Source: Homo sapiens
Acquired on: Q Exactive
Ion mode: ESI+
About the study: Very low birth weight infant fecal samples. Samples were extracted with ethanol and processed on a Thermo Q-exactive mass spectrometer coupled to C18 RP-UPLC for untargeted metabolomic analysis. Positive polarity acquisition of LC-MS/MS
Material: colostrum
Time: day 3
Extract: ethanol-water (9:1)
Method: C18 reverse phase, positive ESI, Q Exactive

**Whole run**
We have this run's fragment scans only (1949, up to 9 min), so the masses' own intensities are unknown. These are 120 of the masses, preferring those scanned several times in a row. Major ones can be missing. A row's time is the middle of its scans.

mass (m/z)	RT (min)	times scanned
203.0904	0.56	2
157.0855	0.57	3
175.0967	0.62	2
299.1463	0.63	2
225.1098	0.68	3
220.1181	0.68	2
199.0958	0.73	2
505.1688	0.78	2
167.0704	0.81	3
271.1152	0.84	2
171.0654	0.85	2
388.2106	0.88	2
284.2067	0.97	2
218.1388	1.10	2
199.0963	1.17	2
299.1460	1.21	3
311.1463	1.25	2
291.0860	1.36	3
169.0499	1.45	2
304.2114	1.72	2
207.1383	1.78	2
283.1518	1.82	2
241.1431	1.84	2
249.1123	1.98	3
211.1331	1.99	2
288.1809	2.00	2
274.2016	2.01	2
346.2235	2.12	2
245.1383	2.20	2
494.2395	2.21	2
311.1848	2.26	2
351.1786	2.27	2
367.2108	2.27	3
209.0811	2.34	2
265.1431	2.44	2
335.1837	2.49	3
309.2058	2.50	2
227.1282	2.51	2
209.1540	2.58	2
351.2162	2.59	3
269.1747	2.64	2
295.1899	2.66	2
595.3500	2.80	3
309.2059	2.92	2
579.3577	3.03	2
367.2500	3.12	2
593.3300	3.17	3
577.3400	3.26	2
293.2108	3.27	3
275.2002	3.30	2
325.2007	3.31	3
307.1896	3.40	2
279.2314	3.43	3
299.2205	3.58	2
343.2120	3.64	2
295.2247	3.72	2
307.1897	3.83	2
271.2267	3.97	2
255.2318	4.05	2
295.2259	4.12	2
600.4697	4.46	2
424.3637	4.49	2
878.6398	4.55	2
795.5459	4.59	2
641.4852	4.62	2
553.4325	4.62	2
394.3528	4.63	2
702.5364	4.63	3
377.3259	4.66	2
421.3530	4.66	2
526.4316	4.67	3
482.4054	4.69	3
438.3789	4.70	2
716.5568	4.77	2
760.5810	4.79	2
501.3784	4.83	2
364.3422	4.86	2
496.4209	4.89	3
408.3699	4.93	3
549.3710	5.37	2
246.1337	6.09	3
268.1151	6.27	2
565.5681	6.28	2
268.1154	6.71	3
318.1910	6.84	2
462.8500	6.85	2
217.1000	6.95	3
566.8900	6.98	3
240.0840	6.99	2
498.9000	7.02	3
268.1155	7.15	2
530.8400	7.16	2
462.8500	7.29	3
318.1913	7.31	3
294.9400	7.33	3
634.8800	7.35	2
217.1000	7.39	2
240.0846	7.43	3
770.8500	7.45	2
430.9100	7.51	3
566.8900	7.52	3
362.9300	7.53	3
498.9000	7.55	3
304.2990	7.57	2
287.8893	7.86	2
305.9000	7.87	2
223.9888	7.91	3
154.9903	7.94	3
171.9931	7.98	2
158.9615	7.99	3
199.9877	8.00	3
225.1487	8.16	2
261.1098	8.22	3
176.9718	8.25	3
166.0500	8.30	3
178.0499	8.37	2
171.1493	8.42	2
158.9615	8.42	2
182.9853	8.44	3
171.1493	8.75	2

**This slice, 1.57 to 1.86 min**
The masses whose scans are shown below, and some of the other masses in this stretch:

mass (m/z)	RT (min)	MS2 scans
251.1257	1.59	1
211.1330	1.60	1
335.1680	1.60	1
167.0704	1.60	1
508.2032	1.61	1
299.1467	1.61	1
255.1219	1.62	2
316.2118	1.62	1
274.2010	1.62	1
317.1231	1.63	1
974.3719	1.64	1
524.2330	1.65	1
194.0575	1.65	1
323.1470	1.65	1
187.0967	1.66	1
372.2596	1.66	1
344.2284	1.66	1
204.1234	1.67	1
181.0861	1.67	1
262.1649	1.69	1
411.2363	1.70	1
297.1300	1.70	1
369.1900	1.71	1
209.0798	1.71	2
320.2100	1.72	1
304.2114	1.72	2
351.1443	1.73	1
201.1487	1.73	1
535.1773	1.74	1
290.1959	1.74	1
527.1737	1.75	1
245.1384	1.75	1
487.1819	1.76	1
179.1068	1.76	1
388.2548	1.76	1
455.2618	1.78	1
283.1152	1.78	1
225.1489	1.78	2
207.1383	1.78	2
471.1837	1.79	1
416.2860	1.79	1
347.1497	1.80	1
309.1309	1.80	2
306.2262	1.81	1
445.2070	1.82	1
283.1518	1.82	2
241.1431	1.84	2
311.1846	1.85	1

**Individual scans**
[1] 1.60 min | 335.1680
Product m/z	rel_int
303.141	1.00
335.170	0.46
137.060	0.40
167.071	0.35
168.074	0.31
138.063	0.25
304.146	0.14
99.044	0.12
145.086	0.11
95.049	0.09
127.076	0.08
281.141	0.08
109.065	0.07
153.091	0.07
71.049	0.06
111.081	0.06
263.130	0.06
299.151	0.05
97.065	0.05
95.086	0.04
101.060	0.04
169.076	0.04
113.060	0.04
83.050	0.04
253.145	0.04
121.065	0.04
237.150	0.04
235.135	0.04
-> Precursor loses CH4O to 303.141. Low-mass fragments fit 111.081 C7H11O+.

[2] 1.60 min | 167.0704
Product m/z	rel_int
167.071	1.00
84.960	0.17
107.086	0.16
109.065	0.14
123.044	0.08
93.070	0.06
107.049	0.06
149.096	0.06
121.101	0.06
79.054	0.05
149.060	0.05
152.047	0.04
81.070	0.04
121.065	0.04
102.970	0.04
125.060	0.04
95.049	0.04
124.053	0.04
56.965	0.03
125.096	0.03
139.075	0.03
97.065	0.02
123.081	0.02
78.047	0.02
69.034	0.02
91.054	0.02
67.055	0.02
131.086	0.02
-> The ion is C9H11O3+. May be an in-source fragment.
Fragment ions: 167.071 C9H11O3+ (precursor) | 152.047 C8H8O3+• | 149.060 C9H9O2+ (loss of H2O) | 139.075 C8H11O2+ (loss of CO) | 125.060 C7H9O2+ (loss of C2H2O) | 124.053 C7H8O2+• | 123.044 C7H7O2+ (loss of C2H4O) | 121.065 C8H9O+ (loss of CH2O2) | 109.065 C7H9O+ (loss of C2H2O2) | 107.049 C7H7O+ (loss of C2H4O2) | 97.065 C6H9O+ (loss of C3H2O2) | 95.049 C6H7O+ (loss of C3H4O2) | 93.070 C7H9+ (loss of C2H2O3) | 91.054 C7H7+ (loss of C2H4O3) | 81.070 C6H9+ (loss of C3H2O3) | 79.054 C6H7+ (loss of C3H4O3) | 78.047 C6H6+• | 69.034 C4H5O+ (loss of C5H6O2) | 67.055 C5H7+

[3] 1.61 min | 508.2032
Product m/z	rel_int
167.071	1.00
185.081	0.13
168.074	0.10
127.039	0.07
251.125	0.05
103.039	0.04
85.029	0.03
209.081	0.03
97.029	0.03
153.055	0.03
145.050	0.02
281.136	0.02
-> Ion C21H34NO13+, likely [M+NH4]+ of C21H30O13; structure open.
Fragment ions: 185.081 C9H13O4+ | 167.071 C9H11O3+ | 127.039 C6H7O3+

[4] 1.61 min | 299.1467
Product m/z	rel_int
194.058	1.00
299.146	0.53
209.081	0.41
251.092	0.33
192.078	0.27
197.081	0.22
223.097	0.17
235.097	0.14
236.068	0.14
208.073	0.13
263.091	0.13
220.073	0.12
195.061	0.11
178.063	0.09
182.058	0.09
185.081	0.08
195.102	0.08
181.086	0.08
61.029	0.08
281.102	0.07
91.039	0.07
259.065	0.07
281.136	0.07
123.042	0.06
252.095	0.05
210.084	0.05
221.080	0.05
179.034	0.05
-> The ion is C13H24NaO6+. A better scan would help confirm this.

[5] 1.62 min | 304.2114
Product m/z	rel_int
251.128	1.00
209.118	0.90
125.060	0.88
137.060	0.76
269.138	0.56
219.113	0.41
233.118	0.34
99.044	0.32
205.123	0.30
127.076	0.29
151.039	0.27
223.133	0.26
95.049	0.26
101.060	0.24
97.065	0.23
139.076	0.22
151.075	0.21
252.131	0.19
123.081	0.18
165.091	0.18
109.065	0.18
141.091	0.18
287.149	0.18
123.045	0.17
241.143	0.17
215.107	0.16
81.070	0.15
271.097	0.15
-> Ion formula probably C15H30NO5+. Another ion of the same compound would help confirm this.
Fragment ions: 241.143 C13H21O4+ | 223.133 C13H19O3+ | 209.118 C12H17O3+ | 205.123 C13H17O2+ | 165.091 C10H13O2+ | 151.075 C9H11O2+ | 151.039 C8H7O3+ | 141.091 C8H13O2+ | 139.076 C8H11O2+ | 137.060 C8H9O2+ | 127.076 C7H11O2+ | 125.060 C7H9O2+ | 123.045 C7H7O2+ | 109.065 C7H9O+ | 101.060 C5H9O2+ | 99.044 C5H7O2+ | 97.065 C6H9O+ | 95.049 C6H7O+ | 81.070 C6H9+

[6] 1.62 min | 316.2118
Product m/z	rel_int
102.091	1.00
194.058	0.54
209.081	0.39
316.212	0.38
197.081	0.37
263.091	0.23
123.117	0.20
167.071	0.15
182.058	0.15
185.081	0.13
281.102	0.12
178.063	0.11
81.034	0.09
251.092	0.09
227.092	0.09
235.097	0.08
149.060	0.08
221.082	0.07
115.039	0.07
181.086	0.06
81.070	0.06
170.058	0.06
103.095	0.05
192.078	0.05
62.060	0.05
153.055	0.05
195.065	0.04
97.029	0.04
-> The ion is C16H30NO5+. A better scan would help confirm this. Much of the strong signal is not assigned to this ion.

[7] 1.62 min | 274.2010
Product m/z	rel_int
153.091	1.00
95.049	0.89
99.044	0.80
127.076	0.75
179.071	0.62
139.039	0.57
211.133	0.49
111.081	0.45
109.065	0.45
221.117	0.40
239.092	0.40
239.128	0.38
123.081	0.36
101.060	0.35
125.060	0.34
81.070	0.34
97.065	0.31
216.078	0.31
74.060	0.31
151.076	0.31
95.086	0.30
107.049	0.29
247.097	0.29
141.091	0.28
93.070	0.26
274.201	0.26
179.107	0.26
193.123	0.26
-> Ion formula probably C14H28NO4+. A better scan would help confirm this.
Fragment ions: 274.201 C14H28NO4+ (precursor) | 211.133 C12H19O3+ | 193.123 C12H17O2+ | 179.107 C11H15O2+ | 141.091 C8H13O2+ | 139.039 C7H7O3+ | 127.076 C7H11O2+ | 125.060 C7H9O2+ | 111.081 C7H11O+ | 109.065 C7H9O+ | 107.049 C7H7O+ | 101.060 C5H9O2+ | 99.044 C5H7O2+ | 97.065 C6H9O+ | 95.086 C7H11+ | 95.049 C6H7O+ | 93.070 C7H9+ | 81.070 C6H9+

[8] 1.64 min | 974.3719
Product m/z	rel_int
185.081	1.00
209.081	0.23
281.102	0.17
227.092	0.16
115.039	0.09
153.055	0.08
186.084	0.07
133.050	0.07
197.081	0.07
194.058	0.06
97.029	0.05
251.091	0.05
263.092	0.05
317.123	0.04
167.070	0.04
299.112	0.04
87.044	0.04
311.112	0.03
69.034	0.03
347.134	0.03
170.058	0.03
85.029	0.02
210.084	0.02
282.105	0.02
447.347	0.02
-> Ion formula probably C40H64NO26+.
Fragment ions: 317.123 C14H21O8+ | 281.102 C14H17O6+ | 263.092 C14H15O5+ | 251.091 C13H15O5+ | 227.092 C11H15O5+ | 209.081 C11H13O4+ | 197.081 C10H13O4+ | 185.081 C9H13O4+ | 167.070 C9H11O3+ | 153.055 C8H9O3+ | 133.050 C5H9O4+ | 115.039 C5H7O3+ | 97.029 C5H5O2+

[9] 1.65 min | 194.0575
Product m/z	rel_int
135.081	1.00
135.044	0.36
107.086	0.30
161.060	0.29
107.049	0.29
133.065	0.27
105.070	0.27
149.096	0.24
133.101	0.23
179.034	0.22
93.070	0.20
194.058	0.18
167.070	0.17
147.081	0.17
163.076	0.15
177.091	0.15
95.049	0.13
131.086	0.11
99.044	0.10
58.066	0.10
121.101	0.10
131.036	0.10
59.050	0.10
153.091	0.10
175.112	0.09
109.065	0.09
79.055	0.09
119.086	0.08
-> Low-mass fragments fit 79.055 C6H7+, 59.050 C3H7O+, 58.066 C3H8N+.

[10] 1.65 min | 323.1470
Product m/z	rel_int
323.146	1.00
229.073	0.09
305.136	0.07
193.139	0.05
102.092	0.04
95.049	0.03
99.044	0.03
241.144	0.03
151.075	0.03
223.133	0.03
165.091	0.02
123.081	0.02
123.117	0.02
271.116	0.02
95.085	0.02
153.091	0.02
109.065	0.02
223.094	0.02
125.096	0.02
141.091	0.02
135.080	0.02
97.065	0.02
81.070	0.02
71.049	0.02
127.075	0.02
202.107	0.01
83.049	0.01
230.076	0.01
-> Ion C15H24NaO6+, likely [M+Na]+ of C15H24O6; structure open. A better scan would help confirm this.
Fragment ions: 323.146 C15H24NaO6+ (precursor) | 305.136 C15H22NaO5+ (loss of H2O) | 241.144 C13H21O4+ (loss of C2H3NaO2) | 223.133 C13H19O3+ | 223.094 C10H16NaO4+ | 165.091 C10H13O2+ | 153.091 C9H13O2+ | 151.075 C9H11O2+ | 141.091 C8H13O2+ | 127.075 C7H11O2+ | 123.117 C9H15+ | 109.065 C7H9O+ | 99.044 C5H7O2+ | 97.065 C6H9O+ | 95.085 C7H11+ | 95.049 C6H7O+ | 83.049 C5H7O+ | 81.070 C6H9+ | 71.049 C4H7O+

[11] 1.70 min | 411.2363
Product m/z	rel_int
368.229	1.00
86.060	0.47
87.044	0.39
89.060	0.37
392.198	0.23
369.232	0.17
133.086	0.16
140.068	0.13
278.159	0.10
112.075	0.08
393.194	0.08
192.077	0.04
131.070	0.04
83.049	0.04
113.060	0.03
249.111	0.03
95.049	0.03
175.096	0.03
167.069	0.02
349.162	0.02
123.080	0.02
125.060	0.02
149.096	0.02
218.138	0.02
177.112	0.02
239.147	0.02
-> Low-mass fragments fit 89.060 C4H9O2+, 87.044 C4H7O2+, 86.060 C4H8NO+. Possible markers: 89.060 (polyethylene glycol unit).

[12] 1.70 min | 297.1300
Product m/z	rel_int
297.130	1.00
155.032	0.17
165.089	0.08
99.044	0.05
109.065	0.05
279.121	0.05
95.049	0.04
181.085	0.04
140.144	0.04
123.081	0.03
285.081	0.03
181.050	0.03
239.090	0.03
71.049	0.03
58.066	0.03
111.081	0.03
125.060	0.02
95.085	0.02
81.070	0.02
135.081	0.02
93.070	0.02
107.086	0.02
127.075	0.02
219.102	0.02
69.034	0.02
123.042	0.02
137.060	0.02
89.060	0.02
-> Ion C13H22NaO6+, likely [M+Na]+ of C13H22O6; structure open.
Fragment ions: 297.130 C13H22NaO6+ (precursor) | 279.121 C13H20NaO5+ (loss of H2O) | 239.090 C10H16NaO5+ (loss of C3H6O) | 219.102 C13H15O3+ | 181.085 C8H14NaO3+ | 165.089 C8H14NaO2+ | 155.032 C5H8NaO4+ | 137.060 C8H9O2+ | 127.075 C7H11O2+ | 125.060 C7H9O2+ | 123.042 C5H8NaO2+ | 111.081 C7H11O+ | 109.065 C7H9O+ | 107.086 C8H11+ | 99.044 C5H7O2+ | 95.085 C7H11+ | 95.049 C6H7O+ | 93.070 C7H9+ | 89.060 C4H9O2+ | 81.070 C6H9+ | 71.049 C4H7O+ | 69.034 C4H5O+

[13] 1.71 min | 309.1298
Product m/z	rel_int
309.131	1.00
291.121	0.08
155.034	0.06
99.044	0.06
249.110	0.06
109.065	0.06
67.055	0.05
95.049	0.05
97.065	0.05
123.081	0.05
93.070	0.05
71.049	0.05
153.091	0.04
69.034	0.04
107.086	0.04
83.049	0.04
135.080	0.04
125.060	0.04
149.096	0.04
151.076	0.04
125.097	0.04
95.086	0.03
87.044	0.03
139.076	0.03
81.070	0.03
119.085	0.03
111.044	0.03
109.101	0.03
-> Ion formula probably C14H22NaO6+.
Fragment ions: 309.131 C14H22NaO6+ (precursor) | 291.121 C14H20NaO5+ (loss of H2O) | 249.110 C12H18NaO4+ (loss of C2H4O2) | 155.034 C7H7O4+ | 153.091 C9H13O2+ | 151.076 C9H11O2+ | 139.076 C8H11O2+ | 125.060 C7H9O2+ | 119.085 C9H11+ | 111.044 C6H7O2+ | 109.101 C8H13+ | 109.065 C7H9O+ | 107.086 C8H11+ | 99.044 C5H7O2+ | 97.065 C6H9O+ | 95.086 C7H11+ | 95.049 C6H7O+ | 93.070 C7H9+ | 87.044 C4H7O2+ | 83.049 C5H7O+ | 81.070 C6H9+ | 71.049 C4H7O+ | 69.034 C4H5O+ | 67.055 C5H7+

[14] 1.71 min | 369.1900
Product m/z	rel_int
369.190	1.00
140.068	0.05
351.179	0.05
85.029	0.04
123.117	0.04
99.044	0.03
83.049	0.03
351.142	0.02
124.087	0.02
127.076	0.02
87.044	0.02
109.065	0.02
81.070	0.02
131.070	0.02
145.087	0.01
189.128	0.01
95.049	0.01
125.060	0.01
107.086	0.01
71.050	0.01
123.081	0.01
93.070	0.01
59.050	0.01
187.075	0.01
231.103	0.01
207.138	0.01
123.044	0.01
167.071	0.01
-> The ion is C19H29O7+. A better scan would help confirm this.
Fragment ions: 369.190 C19H29O7+ (precursor) | 351.179 C19H27O6+ (loss of H2O) | 207.138 C13H19O2+ | 189.128 C13H17O+ | 187.075 C12H11O2+ | 167.071 C9H11O3+ | 145.087 C7H13O3+ | 131.070 C6H11O3+ | 127.076 C7H11O2+ | 125.060 C7H9O2+ | 123.117 C9H15+ | 123.044 C7H7O2+ | 109.065 C7H9O+ | 107.086 C8H11+ | 99.044 C5H7O2+ | 95.049 C6H7O+ | 93.070 C7H9+ | 87.044 C4H7O2+ | 85.029 C4H5O2+ | 83.049 C5H7O+ | 81.070 C6H9+ | 71.050 C4H7O+ | 59.050 C3H7O+

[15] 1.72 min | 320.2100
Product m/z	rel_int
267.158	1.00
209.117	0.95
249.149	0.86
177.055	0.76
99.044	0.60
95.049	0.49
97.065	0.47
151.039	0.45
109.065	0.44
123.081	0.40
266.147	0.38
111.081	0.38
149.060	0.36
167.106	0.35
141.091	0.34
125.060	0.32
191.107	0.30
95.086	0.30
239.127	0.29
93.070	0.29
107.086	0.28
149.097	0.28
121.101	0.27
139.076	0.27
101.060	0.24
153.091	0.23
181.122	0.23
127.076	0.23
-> Low-mass fragments fit 107.086 C8H11+, 95.086 C7H11+, 93.070 C7H9+.

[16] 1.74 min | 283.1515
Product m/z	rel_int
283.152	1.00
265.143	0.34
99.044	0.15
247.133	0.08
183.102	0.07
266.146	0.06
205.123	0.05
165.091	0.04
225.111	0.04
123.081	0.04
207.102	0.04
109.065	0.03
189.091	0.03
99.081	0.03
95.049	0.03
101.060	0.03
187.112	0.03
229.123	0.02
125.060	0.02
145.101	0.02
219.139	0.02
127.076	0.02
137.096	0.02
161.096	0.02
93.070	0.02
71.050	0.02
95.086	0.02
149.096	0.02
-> Tentative formulas, best first: C13H24NaO5+ 0.11. Low-mass fragments fit 145.101 C11H13+, 95.086 C7H11+, 93.070 C7H9+.

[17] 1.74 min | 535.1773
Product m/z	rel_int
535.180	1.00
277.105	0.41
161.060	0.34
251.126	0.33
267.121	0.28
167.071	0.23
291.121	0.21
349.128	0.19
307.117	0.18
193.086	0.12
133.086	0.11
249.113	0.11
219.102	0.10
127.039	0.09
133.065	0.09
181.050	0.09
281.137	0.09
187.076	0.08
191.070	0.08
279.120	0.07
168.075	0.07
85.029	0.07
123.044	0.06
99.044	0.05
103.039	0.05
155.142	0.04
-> Ion C24H32NaO12+, likely [M+Na]+ of C24H32O12; structure open. A better scan would help confirm this.
Fragment ions: 535.180 C24H32NaO12+ (precursor) | 279.120 C13H20NaO5+ | 277.105 C13H18NaO5+ | 251.126 C12H20NaO4+ | 249.113 C14H17O4+ | 219.102 C13H15O3+ | 193.086 C11H13O3+ | 191.070 C11H11O3+ | 187.076 C12H11O2+ | 181.050 C9H9O4+ | 167.071 C9H11O3+ | 161.060 C10H9O2+ | 133.065 C9H9O+ | 127.039 C6H7O3+ | 123.044 C7H7O2+ | 103.039 C4H7O3+ | 99.044 C5H7O2+ | 85.029 C4H5O2+

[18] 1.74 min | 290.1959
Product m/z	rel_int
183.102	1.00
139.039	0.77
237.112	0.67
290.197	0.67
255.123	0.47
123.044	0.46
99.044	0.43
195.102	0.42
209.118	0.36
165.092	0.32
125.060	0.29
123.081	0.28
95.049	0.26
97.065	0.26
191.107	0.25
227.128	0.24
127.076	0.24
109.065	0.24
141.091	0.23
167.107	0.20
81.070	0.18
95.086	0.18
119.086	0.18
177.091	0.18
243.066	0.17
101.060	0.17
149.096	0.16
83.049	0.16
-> Ion formula probably C14H28NO5+. A better scan would help confirm this.
Fragment ions: 290.197 C14H28NO5+ (precursor) | 227.128 C12H19O4+ | 209.118 C12H17O3+ | 195.102 C11H15O3+ | 191.107 C12H15O2+ | 177.091 C11H13O2+ | 141.091 C8H13O2+ | 139.039 C7H7O3+ | 127.076 C7H11O2+ | 125.060 C7H9O2+ | 123.044 C7H7O2+ | 119.086 C9H11+ | 109.065 C7H9O+ | 101.060 C5H9O2+ | 99.044 C5H7O2+ | 97.065 C6H9O+ | 95.086 C7H11+ | 95.049 C6H7O+ | 83.049 C5H7O+ | 81.070 C6H9+

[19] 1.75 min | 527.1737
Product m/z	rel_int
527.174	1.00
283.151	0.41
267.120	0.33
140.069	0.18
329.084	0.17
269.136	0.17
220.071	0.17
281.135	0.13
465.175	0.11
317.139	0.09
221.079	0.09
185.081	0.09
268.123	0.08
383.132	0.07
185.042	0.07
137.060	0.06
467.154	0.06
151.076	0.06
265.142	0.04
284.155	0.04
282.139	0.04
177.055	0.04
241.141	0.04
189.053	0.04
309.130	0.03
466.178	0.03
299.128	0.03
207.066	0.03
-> Ion formula probably C22H32NaO13+.
Fragment ions: 527.174 C22H32NaO13+ (precursor) | 465.175 C21H30NaO10+ (loss of CH2O3) | 329.084 C12H18NaO9+ | 317.139 C18H21O5+ | 309.130 C14H22NaO6+ | 299.128 C16H20NaO4+ | 283.151 C13H24NaO5+ | 281.135 C13H22NaO5+ | 269.136 C12H22NaO5+ | 267.120 C12H20NaO5+ | 241.141 C11H22NaO4+ | 221.079 C10H14NaO4+ | 220.071 C10H13NaO4+• | 207.066 C11H11O4+ | 189.053 C9H10NaO3+ | 185.081 C9H13O4+ | 185.042 C6H10NaO5+ | 177.055 C10H9O3+ | 151.076 C9H11O2+ | 137.060 C8H9O2+

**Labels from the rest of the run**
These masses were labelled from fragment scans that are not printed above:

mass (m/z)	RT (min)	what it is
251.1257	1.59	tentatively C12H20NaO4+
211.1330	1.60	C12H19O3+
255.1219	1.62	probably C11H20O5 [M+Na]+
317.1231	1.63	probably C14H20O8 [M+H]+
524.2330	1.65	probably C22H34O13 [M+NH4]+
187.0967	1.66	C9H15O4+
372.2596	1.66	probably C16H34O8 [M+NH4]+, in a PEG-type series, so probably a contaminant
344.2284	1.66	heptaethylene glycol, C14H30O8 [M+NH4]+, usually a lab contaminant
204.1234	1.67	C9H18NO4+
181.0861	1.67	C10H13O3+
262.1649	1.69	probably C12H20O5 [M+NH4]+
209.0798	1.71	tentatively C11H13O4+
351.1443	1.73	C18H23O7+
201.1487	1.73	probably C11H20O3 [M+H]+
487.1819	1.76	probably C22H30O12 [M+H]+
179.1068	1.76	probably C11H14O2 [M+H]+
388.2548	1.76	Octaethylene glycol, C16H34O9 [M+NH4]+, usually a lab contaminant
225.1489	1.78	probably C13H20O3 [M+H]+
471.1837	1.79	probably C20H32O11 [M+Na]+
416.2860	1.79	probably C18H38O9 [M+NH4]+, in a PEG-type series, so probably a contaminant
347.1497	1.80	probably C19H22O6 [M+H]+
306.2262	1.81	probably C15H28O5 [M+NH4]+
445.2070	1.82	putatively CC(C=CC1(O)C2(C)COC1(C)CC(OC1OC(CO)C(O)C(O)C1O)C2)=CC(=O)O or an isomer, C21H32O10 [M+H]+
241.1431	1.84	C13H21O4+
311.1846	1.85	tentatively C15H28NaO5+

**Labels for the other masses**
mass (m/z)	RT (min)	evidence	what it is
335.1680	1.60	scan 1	unknown
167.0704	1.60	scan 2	C9H11O3+
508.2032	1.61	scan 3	probably C21H30O13 [M+NH4]+
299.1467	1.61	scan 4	probably C13H24NaO6+
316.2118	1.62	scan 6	probably C16H30NO5+ (the spectrum may be mixed)
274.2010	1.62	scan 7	tentatively C14H28NO4+
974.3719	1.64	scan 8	tentatively C40H64NO26+
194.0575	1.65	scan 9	unknown
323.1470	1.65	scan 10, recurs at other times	probably C15H24O6 [M+Na]+ (perhaps background, or a peak's tail)
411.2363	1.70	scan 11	unknown
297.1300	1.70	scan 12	probably C13H22O6 [M+Na]+
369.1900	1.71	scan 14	probably C19H29O7+
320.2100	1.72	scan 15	unknown
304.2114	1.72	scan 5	tentatively C15H30NO5+
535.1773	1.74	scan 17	probably C24H32O12 [M+Na]+
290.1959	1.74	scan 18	tentatively C14H28NO5+
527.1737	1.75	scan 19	tentatively C22H32NaO13+
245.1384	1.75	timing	probably [M+H]+ of the molecule that gives 262.1649 (C12H20O5)
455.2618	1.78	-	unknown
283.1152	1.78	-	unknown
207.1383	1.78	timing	probably [M+H-H2O]+ of the molecule that gives 225.1489 (C13H20O3)
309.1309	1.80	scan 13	tentatively C14H22NaO6+
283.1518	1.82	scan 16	unknown

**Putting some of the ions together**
- At 1.69 min, 2 masses probably come from one molecule, C12H20O5: 262.1649 [M+NH4]+ and 245.1384 [M+H]+.
- At 1.78 min, 2 masses probably come from one molecule, C13H20O3: 225.1489 [M+H]+ and 207.1383 [M+H-H2O]+.